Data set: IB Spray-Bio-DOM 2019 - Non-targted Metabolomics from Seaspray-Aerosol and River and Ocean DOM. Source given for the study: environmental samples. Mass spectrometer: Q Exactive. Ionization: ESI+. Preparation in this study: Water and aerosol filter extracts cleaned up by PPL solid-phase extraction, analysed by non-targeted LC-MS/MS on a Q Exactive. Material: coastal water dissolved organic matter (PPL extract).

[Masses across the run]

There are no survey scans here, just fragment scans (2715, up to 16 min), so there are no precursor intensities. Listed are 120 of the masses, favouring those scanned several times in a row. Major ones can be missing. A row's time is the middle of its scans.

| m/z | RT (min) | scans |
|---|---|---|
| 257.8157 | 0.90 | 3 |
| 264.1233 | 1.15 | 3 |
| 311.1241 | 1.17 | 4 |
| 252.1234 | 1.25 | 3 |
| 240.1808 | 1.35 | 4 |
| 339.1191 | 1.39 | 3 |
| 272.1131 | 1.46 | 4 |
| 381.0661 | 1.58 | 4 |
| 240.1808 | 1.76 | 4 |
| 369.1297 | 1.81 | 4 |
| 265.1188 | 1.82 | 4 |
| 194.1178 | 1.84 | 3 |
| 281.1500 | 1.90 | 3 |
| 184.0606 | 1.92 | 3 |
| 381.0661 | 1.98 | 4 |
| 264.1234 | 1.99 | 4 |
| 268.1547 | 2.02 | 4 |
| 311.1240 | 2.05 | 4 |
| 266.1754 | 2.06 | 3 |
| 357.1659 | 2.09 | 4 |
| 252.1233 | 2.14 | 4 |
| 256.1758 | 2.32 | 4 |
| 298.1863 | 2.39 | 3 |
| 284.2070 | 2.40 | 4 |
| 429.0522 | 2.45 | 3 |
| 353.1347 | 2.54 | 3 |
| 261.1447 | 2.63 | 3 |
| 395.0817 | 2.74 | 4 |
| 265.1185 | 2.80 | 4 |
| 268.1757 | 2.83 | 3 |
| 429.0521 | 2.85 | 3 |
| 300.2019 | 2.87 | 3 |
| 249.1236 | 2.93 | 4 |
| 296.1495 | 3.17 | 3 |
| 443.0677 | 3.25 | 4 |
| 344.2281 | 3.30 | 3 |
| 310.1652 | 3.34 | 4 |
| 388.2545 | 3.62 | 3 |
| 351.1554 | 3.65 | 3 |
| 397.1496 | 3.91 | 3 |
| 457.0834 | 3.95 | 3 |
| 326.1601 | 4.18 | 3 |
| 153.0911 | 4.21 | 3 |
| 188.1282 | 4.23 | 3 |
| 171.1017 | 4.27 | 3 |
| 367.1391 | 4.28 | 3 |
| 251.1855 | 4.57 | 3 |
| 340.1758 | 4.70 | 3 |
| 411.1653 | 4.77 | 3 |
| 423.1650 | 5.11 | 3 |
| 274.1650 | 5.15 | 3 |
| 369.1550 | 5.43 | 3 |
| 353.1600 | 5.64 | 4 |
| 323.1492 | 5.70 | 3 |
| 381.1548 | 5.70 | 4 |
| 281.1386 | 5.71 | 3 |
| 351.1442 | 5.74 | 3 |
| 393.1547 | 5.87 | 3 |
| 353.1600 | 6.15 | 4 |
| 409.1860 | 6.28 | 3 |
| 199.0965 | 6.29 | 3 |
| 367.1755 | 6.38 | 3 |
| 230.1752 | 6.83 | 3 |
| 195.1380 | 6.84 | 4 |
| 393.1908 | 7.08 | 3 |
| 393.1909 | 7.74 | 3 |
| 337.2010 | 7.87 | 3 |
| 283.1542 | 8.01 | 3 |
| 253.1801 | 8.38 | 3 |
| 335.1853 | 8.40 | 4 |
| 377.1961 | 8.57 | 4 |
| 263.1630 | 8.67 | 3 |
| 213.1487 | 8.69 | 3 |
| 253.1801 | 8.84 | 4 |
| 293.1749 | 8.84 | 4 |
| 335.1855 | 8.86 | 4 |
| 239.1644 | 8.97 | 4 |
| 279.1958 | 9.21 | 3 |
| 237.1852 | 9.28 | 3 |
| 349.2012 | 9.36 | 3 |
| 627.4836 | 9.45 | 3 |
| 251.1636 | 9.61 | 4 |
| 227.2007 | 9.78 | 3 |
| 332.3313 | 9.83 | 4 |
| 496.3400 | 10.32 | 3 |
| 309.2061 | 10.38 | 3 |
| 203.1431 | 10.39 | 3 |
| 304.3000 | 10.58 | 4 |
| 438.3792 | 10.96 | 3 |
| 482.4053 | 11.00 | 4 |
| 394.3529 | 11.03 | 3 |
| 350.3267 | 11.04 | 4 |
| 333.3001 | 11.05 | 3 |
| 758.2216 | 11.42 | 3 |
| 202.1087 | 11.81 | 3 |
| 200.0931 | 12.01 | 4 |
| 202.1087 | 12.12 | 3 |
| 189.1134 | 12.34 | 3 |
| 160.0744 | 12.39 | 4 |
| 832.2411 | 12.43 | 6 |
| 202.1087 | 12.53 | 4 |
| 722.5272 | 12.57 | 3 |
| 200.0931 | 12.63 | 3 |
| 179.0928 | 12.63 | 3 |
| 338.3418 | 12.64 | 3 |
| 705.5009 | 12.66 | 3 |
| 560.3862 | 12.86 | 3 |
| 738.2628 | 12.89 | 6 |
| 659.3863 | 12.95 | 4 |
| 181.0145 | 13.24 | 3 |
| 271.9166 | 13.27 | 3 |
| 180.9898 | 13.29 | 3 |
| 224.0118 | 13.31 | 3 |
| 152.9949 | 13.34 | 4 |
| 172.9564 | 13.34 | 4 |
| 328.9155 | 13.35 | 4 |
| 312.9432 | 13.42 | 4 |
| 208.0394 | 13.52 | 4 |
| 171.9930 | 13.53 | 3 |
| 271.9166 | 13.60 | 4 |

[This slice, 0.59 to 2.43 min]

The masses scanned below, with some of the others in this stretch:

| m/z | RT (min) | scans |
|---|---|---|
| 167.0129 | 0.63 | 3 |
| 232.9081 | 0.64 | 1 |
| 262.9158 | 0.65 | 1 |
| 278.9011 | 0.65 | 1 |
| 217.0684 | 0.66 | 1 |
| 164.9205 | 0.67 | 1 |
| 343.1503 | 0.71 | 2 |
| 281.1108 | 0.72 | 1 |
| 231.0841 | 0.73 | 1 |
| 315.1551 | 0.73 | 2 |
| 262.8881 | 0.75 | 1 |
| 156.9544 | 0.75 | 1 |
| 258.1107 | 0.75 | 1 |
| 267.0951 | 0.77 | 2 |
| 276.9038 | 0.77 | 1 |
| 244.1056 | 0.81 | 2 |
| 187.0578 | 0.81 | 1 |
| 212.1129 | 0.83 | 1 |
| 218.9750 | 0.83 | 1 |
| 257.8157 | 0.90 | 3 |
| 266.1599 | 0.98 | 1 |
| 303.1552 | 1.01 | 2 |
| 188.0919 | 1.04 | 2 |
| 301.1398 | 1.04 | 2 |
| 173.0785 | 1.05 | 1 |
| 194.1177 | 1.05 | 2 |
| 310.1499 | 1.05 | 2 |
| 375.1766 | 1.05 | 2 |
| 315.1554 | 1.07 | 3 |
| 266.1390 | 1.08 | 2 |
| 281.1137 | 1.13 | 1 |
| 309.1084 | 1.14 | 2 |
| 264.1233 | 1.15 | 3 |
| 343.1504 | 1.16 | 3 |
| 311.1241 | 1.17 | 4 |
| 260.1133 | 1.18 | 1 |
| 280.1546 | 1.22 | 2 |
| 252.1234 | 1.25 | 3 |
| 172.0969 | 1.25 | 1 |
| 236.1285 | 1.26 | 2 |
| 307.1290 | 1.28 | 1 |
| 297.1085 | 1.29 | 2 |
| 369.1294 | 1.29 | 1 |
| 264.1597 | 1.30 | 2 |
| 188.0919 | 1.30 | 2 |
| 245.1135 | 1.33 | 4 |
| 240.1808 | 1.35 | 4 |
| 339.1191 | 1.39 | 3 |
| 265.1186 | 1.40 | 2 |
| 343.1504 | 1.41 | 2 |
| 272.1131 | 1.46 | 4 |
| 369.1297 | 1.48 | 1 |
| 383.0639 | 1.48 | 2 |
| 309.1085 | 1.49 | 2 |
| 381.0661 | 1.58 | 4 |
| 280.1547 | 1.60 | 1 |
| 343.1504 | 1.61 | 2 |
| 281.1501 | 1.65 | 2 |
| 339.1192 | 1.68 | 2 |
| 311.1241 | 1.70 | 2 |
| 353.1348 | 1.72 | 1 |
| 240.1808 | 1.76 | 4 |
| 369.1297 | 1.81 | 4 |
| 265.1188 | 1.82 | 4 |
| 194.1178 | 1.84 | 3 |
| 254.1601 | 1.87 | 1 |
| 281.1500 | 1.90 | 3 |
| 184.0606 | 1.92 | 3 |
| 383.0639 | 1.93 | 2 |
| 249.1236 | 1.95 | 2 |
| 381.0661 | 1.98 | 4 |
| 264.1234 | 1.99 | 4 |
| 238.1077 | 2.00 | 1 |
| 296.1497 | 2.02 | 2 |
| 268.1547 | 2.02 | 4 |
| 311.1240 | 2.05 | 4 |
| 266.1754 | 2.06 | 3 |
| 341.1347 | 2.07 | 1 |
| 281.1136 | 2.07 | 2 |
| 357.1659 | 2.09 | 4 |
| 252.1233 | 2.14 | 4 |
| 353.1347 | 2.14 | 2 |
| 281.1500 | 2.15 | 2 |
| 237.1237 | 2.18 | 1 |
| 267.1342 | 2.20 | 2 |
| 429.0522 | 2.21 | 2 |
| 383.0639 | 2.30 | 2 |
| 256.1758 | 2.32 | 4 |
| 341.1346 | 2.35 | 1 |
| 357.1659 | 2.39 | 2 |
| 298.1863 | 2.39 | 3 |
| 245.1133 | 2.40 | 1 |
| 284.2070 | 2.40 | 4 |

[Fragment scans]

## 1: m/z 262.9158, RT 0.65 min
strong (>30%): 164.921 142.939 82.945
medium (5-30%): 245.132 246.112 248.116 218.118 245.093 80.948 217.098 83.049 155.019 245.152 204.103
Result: Likely inorganic or metal-containing ion. This scan alone may not settle the call. (p = 0.78)

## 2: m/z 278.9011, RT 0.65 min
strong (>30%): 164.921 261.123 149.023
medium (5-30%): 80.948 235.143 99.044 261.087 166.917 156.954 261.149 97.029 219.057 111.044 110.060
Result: Likely inorganic or metal-containing ion. This scan alone may not settle the call. (p = 0.78)

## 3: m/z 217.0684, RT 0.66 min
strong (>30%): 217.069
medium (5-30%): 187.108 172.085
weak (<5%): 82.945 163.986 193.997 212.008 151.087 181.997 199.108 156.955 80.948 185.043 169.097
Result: Likely inorganic or metal-containing ion. This scan alone may not settle the call. (p = 0.78)

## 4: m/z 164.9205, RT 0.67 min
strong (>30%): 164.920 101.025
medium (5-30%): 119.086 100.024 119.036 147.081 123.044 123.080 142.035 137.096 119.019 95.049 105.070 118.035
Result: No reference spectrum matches. No formula scored well.

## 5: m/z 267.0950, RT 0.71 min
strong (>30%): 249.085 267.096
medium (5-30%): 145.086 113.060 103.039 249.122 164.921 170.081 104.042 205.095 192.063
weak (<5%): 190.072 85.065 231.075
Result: Best ion formula, uncertain: C10H16N2NaO5+. (p = 0.53).
Peaks: 85.065: C5H9O+; 103.039: C4H7O3+; 113.060: C6H9O2+; 145.086: C7H13O3+; 170.081: C8H12NO3+; 190.072: C7H12NO5+; 192.063: C8H11NNaO3+; 205.095: C9H14N2NaO2+; 249.085: C10H14N2NaO4+; 267.096: C10H16N2NaO5+ precursor
Candidates for C10H16N2O5 [M+Na]+, with the chance of each: Palythine, COC1=C(NCC(=O)O)CC(O)(CO)CC1=N 0.15; other 0.85

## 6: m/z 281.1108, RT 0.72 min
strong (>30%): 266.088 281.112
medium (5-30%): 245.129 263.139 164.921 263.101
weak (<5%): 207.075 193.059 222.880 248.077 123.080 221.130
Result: Best ion formula, uncertain: C11H18N2NaO5+. (p = 0.53).
Peaks: 263.101: C11H16N2NaO4+; 266.088: C10H15N2NaO5+•; 281.112: C11H18N2NaO5+ precursor
Candidates for C11H18N2O5 [M+Na]+, with the chance of each: COC1=C(N)CC(O)(CO)CC1=NC=C(O)CO (in silico) 0.16; other 0.84

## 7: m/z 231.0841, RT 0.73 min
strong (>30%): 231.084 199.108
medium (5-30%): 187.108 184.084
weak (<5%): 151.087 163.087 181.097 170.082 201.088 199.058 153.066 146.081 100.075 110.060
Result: Best ion formula, uncertain: C8H16NaO6+. This scan alone may not settle the call.

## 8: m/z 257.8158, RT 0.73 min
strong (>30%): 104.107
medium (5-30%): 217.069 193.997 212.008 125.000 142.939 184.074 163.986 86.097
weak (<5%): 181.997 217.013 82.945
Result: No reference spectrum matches. No formula scored well.

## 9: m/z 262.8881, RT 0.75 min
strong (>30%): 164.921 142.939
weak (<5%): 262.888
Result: Likely inorganic or metal-containing ion. This scan alone may not settle the call. (p = 0.78)

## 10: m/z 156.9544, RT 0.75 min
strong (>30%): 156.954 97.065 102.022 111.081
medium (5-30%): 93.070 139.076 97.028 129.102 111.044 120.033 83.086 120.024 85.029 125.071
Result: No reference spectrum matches. No formula scored well.

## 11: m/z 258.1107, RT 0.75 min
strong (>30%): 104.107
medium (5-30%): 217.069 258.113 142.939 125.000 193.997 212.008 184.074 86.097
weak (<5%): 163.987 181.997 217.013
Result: Ion formula C8H21NO6P+; adduct and structure open. (p = 0.94). Class: Glycerophospholipids. This scan alone may not settle the call.
Peaks: 86.097: C5H12N+; 104.107: C5H14NO+; 125.000: C2H6O4P+; 184.074: C5H15NO4P+; 258.113: C8H21NO6P+ precursor

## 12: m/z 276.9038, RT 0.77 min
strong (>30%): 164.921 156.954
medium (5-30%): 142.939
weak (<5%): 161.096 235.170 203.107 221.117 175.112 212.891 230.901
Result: Likely inorganic or metal-containing ion. (p = 0.80)

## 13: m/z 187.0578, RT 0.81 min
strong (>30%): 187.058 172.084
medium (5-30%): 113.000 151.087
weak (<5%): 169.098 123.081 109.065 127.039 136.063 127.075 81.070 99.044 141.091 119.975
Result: Best ion formula, uncertain: C6H12NaO5+.

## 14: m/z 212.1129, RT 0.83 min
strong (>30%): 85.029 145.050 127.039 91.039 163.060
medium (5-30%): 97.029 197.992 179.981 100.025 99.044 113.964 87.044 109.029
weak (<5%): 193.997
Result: [M+NH4]+ of C7H14O6; probably Methyl beta-galactoside, COC1OC(CO)C(O)C(O)C1O or a near isomer. (p = 0.74). Class: Organooxygen compounds.
Peaks: 85.029: C4H5O2+; 87.044: C4H7O2+; 91.039: C3H7O3+; 97.029: C5H5O2+; 99.044: C5H7O2+; 109.029: C6H5O2+; 127.039: C6H7O3+; 145.050: C6H9O4+; 163.060: C6H11O5+
Candidates for C7H14O6 [M+NH4]+, with the chance of each: Methyl beta-galactoside, COC1OC(CO)C(O)C(O)C1O 0.18; other 0.82

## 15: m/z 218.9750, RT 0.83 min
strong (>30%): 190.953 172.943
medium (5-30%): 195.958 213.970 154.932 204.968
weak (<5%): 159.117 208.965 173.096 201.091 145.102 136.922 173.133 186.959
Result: Likely inorganic or metal-containing ion. (p = 0.80)

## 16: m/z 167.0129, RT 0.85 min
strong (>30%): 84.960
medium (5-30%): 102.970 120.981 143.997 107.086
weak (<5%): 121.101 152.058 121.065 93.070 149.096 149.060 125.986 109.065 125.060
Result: Likely inorganic or metal-containing ion. (p = 0.80)

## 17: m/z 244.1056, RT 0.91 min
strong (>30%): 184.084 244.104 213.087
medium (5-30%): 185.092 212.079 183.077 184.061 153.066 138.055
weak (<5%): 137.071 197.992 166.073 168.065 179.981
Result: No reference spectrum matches. No formula scored well. Losses from the precursor: CH4O to 212.079, C2H4O2 to 184.084. By mass alone: 153.066 C7H9N2O2+, 138.055 C7H8NO2+.

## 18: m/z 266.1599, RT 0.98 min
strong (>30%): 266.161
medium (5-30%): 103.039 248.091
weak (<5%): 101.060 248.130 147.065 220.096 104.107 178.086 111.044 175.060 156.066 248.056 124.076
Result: Best ion formula, uncertain: C11H24NO6+. The call may need more than this one scan. (p = 0.64).
Peaks: 101.060: C5H9O2+; 103.039: C4H7O3+; 111.044: C6H7O2+; 147.065: C6H11O4+; 178.086: C10H12NO2+; 266.161: C11H24NO6+ precursor

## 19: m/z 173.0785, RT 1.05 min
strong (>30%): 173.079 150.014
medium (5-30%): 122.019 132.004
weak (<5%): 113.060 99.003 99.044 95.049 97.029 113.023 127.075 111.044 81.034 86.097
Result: Best ion formula, uncertain: C6H14NaO4+.

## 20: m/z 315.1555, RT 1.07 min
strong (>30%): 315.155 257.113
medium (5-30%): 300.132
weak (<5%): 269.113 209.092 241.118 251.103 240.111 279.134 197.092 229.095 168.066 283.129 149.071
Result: Likely formula C14H22N2O6 ([M+H]+, ion C14H23N2O6+). (p = 0.87).
Peaks: 197.092: C9H13N2O3+; 209.092: C10H13N2O3+; 241.118: C11H17N2O4+; 251.103: C12H15N2O4+; 257.113: C11H17N2O5+; 269.113: C12H17N2O5+; 279.134: C14H19N2O4+; 300.132: C13H20N2O6+•; 315.155: C14H23N2O6+ precursor

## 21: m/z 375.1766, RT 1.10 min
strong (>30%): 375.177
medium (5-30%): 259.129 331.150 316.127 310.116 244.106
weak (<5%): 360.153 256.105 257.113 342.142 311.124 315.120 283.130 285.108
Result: Likely formula C16H26N2O8 ([M+H]+, ion C16H27N2O8+). (p = 0.87).
Peaks: 244.106: C10H16N2O5+•; 256.105: C11H16N2O5+•; 257.113: C11H17N2O5+; 259.129: C11H19N2O5+; 283.130: C13H19N2O5+; 285.108: C12H17N2O6+; 310.116: C14H18N2O6+•; 311.124: C14H19N2O6+; 316.127: C13H20N2O7+•; 331.150: C14H23N2O7+; 342.142: C15H22N2O7+•; 360.153: C15H24N2O8+•; 375.177: C16H27N2O8+ precursor

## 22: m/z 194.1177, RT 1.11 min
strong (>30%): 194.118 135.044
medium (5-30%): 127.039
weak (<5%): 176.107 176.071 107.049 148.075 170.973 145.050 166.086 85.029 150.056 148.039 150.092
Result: Likely formula C11H15NO2 ([M+H]+, ion C11H16NO2+). (p = 0.83).
Peaks: 85.029: C4H5O2+; 107.049: C7H7O+; 135.044: C8H7O2+; 148.075: C9H10NO+; 150.056: C8H8NO2+; 150.092: C9H12NO+; 166.086: C9H12NO2+; 176.107: C11H14NO+; 194.118: C11H16NO2+ precursor
Candidates for C11H15NO2 [M+H]+, with the chance of each: 2-phenyl-2-(propylamino)acetic acid, CCCNC(C(=O)O)c1ccccc1 0.13; 2-phenyl-2-(trimethylazaniumyl)acetate, C[N+](C)(C)C(C(=O)[O-])c1ccccc1 0.07; other 0.80

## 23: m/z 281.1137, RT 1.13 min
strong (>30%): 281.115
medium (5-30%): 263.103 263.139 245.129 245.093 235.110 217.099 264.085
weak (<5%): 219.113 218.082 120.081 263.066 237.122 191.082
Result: Ion formula C13H17N2O5+; adduct and structure open. This scan alone may not settle the call.

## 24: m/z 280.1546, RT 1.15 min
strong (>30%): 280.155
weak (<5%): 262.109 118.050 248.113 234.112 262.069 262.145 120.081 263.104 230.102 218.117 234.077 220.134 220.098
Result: Best ion formula, uncertain: C15H22NO4+. (p = 0.52).
Peaks: 118.050: C4H8NO3+; 120.081: C8H10N+; 218.117: C13H16NO2+; 220.134: C13H18NO2+; 234.112: C13H16NO3+; 262.145: C15H20NO3+; 280.155: C15H22NO4+ precursor

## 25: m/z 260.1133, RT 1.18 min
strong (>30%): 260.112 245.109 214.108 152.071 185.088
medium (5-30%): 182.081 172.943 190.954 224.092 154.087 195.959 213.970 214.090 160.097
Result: Likely formula C11H17NO6 ([M+H]+, ion C11H18NO6+). (p = 0.88).
Peaks: 152.071: C8H10NO2+; 154.087: C8H12NO2+; 160.097: C7H14NO3+; 182.081: C9H12NO3+; 214.108: C10H16NO4+; 224.092: C11H14NO4+; 260.112: C11H18NO6+ precursor

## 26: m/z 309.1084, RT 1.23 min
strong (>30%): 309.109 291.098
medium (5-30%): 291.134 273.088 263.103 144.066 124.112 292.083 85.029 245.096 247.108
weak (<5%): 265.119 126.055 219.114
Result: Likely formula C14H16N2O6 ([M+H]+, ion C14H17N2O6+). (p = 0.86).
Peaks: 85.029: C4H5O2+; 124.112: C8H14N+; 126.055: C6H8NO2+; 144.066: C6H10NO3+; 219.114: C12H15N2O2+; 247.108: C13H15N2O3+; 263.103: C13H15N2O4+; 265.119: C13H17N2O4+; 273.088: C14H13N2O4+; 291.098: C14H15N2O5+; 309.109: C14H17N2O6+ precursor

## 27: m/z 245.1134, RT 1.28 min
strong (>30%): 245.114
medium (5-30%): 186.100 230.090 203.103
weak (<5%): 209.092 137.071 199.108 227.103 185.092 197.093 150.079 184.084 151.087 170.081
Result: [M+H]+ of C10H16N2O5, probably Palythine, COC1=C(NCC(=O)O)CC(O)(CO)CC1=N. (p = 0.78). Class: Carboxylic acids and derivatives.
Peaks: 137.071: C7H9N2O+; 151.087: C8H11N2O+; 170.081: C8H12NO3+ from *C1=C(OC)C(=N)CC(O)(CO)C1; 185.092: C8H13N2O3+ from *NC1=C(OC)C(=N)CC(O)(CO)C1; 197.093: C9H13N2O3+; 199.108: C9H15N2O3+; 203.103: C8H15N2O4+; 209.092: C10H13N2O3+; 227.103: C10H15N2O4+; 230.090: C9H14N2O5+•; 245.114: C10H17N2O5+ precursor
Candidates for C10H16N2O5 [M+H]+, with the chance of each: Palythine, COC1=C(NCC(=O)O)CC(O)(CO)CC1=N 0.78; other 0.22

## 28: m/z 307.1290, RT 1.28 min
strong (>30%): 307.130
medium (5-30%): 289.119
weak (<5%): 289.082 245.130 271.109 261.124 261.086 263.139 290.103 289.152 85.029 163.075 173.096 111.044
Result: Best ion formula, uncertain: C15H19N2O5+. (p = 0.85).
Peaks: 85.029: C4H5O2+; 111.044: C6H7O2+; 163.075: C10H11O2+; 173.096: C12H13O+; 261.124: C14H17N2O3+; 263.139: C14H19N2O3+; 271.109: C15H15N2O3+; 289.119: C15H17N2O4+; 290.103: C15H16NO5+; 307.130: C15H19N2O5+ precursor

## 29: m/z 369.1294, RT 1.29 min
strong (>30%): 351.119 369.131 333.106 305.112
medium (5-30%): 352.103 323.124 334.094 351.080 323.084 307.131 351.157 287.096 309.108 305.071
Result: Ion formula C16H21N2O8+; adduct and structure open. This scan alone may not settle the call. (p = 0.92).
Peaks: 305.112: C15H17N2O5+; 309.108: C14H17N2O6+; 323.124: C15H19N2O6+; 351.119: C16H19N2O7+; 352.103: C16H18NO8+; 369.131: C16H21N2O8+ precursor

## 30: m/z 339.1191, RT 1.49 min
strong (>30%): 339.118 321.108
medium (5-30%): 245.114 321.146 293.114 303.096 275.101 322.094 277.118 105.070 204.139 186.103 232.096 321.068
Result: Likely formula C15H18N2O7 ([M+H]+, ion C15H19N2O7+). (p = 0.85).
Peaks: 105.070: C8H9+; 204.139: C13H18NO+; 232.096: C13H14NO3+; 275.101: C11H17NO7+•; 277.118: C14H17N2O4+; 293.114: C14H17N2O5+; 321.108: C15H17N2O6+; 339.118: C15H19N2O7+ precursor

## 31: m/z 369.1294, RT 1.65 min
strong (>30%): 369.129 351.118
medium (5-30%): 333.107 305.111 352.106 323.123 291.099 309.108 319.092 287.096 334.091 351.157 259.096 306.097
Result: Ion formula C16H21N2O8+; adduct and structure open. This scan alone may not settle the call. (p = 0.92).
Peaks: 259.096: C15H15O4+; 305.111: C12H19NO8+•; 306.097: C15H16NO6+; 309.108: C14H17N2O6+; 319.092: C15H15N2O6+; 351.118: C16H19N2O7+; 369.129: C16H21N2O8+ precursor

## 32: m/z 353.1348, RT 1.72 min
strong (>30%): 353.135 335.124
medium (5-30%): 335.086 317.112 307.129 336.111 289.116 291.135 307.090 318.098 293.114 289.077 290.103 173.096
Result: Best ion formula, uncertain: C16H21N2O7+. (p = 0.75).
Peaks: 173.096: C12H13O+; 289.116: C12H19NO7+•; 290.103: C15H16NO5+; 291.135: C15H19N2O4+; 293.114: C14H17N2O5+; 307.129: C15H19N2O5+; 318.098: C16H16NO6+; 335.124: C16H19N2O6+; 353.135: C16H21N2O7+ precursor

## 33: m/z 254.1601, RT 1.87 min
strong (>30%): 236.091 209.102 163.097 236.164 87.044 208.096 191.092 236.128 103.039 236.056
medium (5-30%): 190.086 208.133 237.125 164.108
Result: Likely formula C10H20O6 ([M+NH4]+, ion C10H24NO6+).

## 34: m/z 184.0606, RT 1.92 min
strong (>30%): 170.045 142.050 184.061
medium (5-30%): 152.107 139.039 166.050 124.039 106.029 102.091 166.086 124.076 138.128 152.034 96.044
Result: Ion formula C8H10NO4+; adduct and structure open. (p = 1.00).
Peaks: 96.044: C5H6NO+; 106.029: C6H4NO+; 124.039: C6H6NO2+; 139.039: C7H7O3+; 142.050: C6H8NO3+; 152.034: C7H6NO3+; 166.050: C8H8NO3+; 170.045: C7H8NO4+; 184.061: C8H10NO4+ precursor

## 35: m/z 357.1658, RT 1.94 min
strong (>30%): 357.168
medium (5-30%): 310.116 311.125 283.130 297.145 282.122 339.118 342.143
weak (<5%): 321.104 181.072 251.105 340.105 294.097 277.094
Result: Best ion formula, uncertain: C16H25N2O7+. (p = 0.55).
Peaks: 277.094: C14H15NO5+•; 282.122: C13H18N2O5+•; 283.130: C13H19N2O5+; 294.097: C14H16NO6+; 297.145: C14H21N2O5+; 310.116: C14H18N2O6+•; 311.125: C14H19N2O6+; 342.143: C15H22N2O7+•; 357.168: C16H25N2O7+ precursor

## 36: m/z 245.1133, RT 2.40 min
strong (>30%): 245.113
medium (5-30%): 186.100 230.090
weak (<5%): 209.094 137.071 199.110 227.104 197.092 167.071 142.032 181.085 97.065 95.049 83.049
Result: [M+H]+ of C10H16N2O5, probably Palythine, COC1=C(NCC(=O)O)CC(O)(CO)CC1=N. (p = 0.75). Class: Carboxylic acids and derivatives.
Peaks: 83.049: C5H7O+; 95.049: C6H7O+; 97.065: C6H9O+; 137.071: C7H9N2O+; 167.071: C9H11O3+; 197.092: C9H13N2O3+; 227.104: C10H15N2O4+; 230.090: C9H14N2O5+•; 245.113: C10H17N2O5+ precursor
Candidates for C10H16N2O5 [M+H]+, with the chance of each: Palythine, COC1=C(NCC(=O)O)CC(O)(CO)CC1=N 0.75; other 0.25

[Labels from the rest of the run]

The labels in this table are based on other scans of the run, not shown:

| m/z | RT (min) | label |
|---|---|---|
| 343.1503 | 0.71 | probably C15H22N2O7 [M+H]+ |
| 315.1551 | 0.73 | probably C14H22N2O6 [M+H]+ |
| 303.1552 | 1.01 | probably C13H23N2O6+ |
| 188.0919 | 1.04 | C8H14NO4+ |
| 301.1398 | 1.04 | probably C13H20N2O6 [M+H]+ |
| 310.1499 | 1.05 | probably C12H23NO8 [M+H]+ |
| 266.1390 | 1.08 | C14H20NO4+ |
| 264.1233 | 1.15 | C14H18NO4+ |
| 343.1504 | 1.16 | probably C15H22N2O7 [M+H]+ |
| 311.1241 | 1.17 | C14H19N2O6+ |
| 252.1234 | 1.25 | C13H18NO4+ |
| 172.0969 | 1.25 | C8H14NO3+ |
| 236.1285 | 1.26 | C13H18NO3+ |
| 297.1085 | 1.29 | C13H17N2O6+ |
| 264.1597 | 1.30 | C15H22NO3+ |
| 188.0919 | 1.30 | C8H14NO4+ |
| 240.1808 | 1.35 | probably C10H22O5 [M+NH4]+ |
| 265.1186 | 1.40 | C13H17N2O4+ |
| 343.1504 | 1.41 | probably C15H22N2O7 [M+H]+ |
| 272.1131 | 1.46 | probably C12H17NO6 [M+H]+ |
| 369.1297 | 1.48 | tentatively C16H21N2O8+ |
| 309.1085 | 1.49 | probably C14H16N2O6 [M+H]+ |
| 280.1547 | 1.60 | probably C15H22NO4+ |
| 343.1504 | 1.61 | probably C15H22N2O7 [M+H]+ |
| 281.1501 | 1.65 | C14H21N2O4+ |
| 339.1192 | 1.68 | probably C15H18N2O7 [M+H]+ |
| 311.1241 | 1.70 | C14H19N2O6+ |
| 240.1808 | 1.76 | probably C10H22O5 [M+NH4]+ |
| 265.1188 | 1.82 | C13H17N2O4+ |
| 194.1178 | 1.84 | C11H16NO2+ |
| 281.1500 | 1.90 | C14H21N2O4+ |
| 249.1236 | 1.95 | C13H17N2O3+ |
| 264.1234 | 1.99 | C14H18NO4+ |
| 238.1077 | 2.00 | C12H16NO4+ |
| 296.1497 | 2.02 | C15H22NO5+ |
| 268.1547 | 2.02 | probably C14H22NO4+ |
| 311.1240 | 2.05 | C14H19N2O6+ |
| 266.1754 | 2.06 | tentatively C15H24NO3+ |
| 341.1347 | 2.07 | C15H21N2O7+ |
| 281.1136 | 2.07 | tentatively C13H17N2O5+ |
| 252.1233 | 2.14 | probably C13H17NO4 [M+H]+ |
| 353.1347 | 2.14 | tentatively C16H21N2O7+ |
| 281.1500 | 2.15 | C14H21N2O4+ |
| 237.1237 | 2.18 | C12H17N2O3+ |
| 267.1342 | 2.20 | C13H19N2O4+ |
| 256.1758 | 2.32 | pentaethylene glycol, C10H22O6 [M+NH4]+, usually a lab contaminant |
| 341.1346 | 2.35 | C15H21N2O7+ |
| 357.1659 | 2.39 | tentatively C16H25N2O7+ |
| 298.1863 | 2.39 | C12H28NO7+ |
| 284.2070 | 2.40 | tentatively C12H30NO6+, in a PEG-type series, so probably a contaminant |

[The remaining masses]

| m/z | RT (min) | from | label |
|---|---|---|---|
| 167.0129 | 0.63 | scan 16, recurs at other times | probably an inorganic or metal-containing ion (perhaps background, or a peak's tail) |
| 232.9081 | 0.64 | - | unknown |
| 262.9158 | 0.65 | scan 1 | probably an inorganic or metal-containing ion |
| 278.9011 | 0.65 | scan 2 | probably an inorganic or metal-containing ion |
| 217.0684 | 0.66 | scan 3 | probably an inorganic or metal-containing ion |
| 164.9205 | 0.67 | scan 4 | unknown |
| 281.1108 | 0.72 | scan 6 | tentatively C11H18N2NaO5+ |
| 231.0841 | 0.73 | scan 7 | tentatively C8H16NaO6+ |
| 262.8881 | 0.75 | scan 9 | probably an inorganic or metal-containing ion |
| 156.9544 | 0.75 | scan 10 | unknown |
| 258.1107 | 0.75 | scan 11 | probably C8H21NO6P+ |
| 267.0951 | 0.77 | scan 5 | tentatively C10H16N2NaO5+ |
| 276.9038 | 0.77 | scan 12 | probably an inorganic or metal-containing ion |
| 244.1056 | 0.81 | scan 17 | unknown |
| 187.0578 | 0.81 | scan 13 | tentatively C6H12NaO5+ |
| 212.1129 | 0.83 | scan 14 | likely Methyl beta-galactoside or an isomer, C7H14O6 [M+NH4]+ |
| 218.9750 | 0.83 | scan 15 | probably an inorganic or metal-containing ion |
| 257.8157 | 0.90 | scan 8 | unknown |
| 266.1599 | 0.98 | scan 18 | tentatively C11H24NO6+ |
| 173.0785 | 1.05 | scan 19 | tentatively C6H14NaO4+ |
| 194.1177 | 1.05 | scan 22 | probably C11H15NO2 [M+H]+ |
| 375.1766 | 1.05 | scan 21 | probably C16H26N2O8 [M+H]+ |
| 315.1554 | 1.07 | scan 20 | probably C14H22N2O6 [M+H]+ |
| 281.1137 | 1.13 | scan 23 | probably C13H17N2O5+ |
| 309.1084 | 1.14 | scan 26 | probably C14H16N2O6 [M+H]+ |
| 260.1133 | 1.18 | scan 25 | probably C11H17NO6 [M+H]+ |
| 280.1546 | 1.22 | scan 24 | tentatively C15H22NO4+ |
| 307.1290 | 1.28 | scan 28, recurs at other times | tentatively C15H19N2O5+ (perhaps background, or a peak's tail) |
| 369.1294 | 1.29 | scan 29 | probably C16H21N2O8+ |
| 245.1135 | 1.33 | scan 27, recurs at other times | likely Palythine, C10H16N2O5 [M+H]+ (perhaps background, or a peak's tail) |
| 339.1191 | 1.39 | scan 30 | probably C15H18N2O7 [M+H]+ |
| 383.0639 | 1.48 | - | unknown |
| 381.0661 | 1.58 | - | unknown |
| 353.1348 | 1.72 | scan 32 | tentatively C16H21N2O7+ |
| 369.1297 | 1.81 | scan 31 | probably C16H21N2O8+ |
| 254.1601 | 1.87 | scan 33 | probably C10H20O6 [M+NH4]+ |
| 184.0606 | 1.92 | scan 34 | C8H10NO4+ |
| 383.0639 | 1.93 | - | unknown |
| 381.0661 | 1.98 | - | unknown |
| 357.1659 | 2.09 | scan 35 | tentatively C16H25N2O7+ |
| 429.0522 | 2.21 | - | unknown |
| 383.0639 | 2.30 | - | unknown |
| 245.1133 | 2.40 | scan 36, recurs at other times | likely Palythine, C10H16N2O5 [M+H]+ (perhaps background, or a peak's tail) |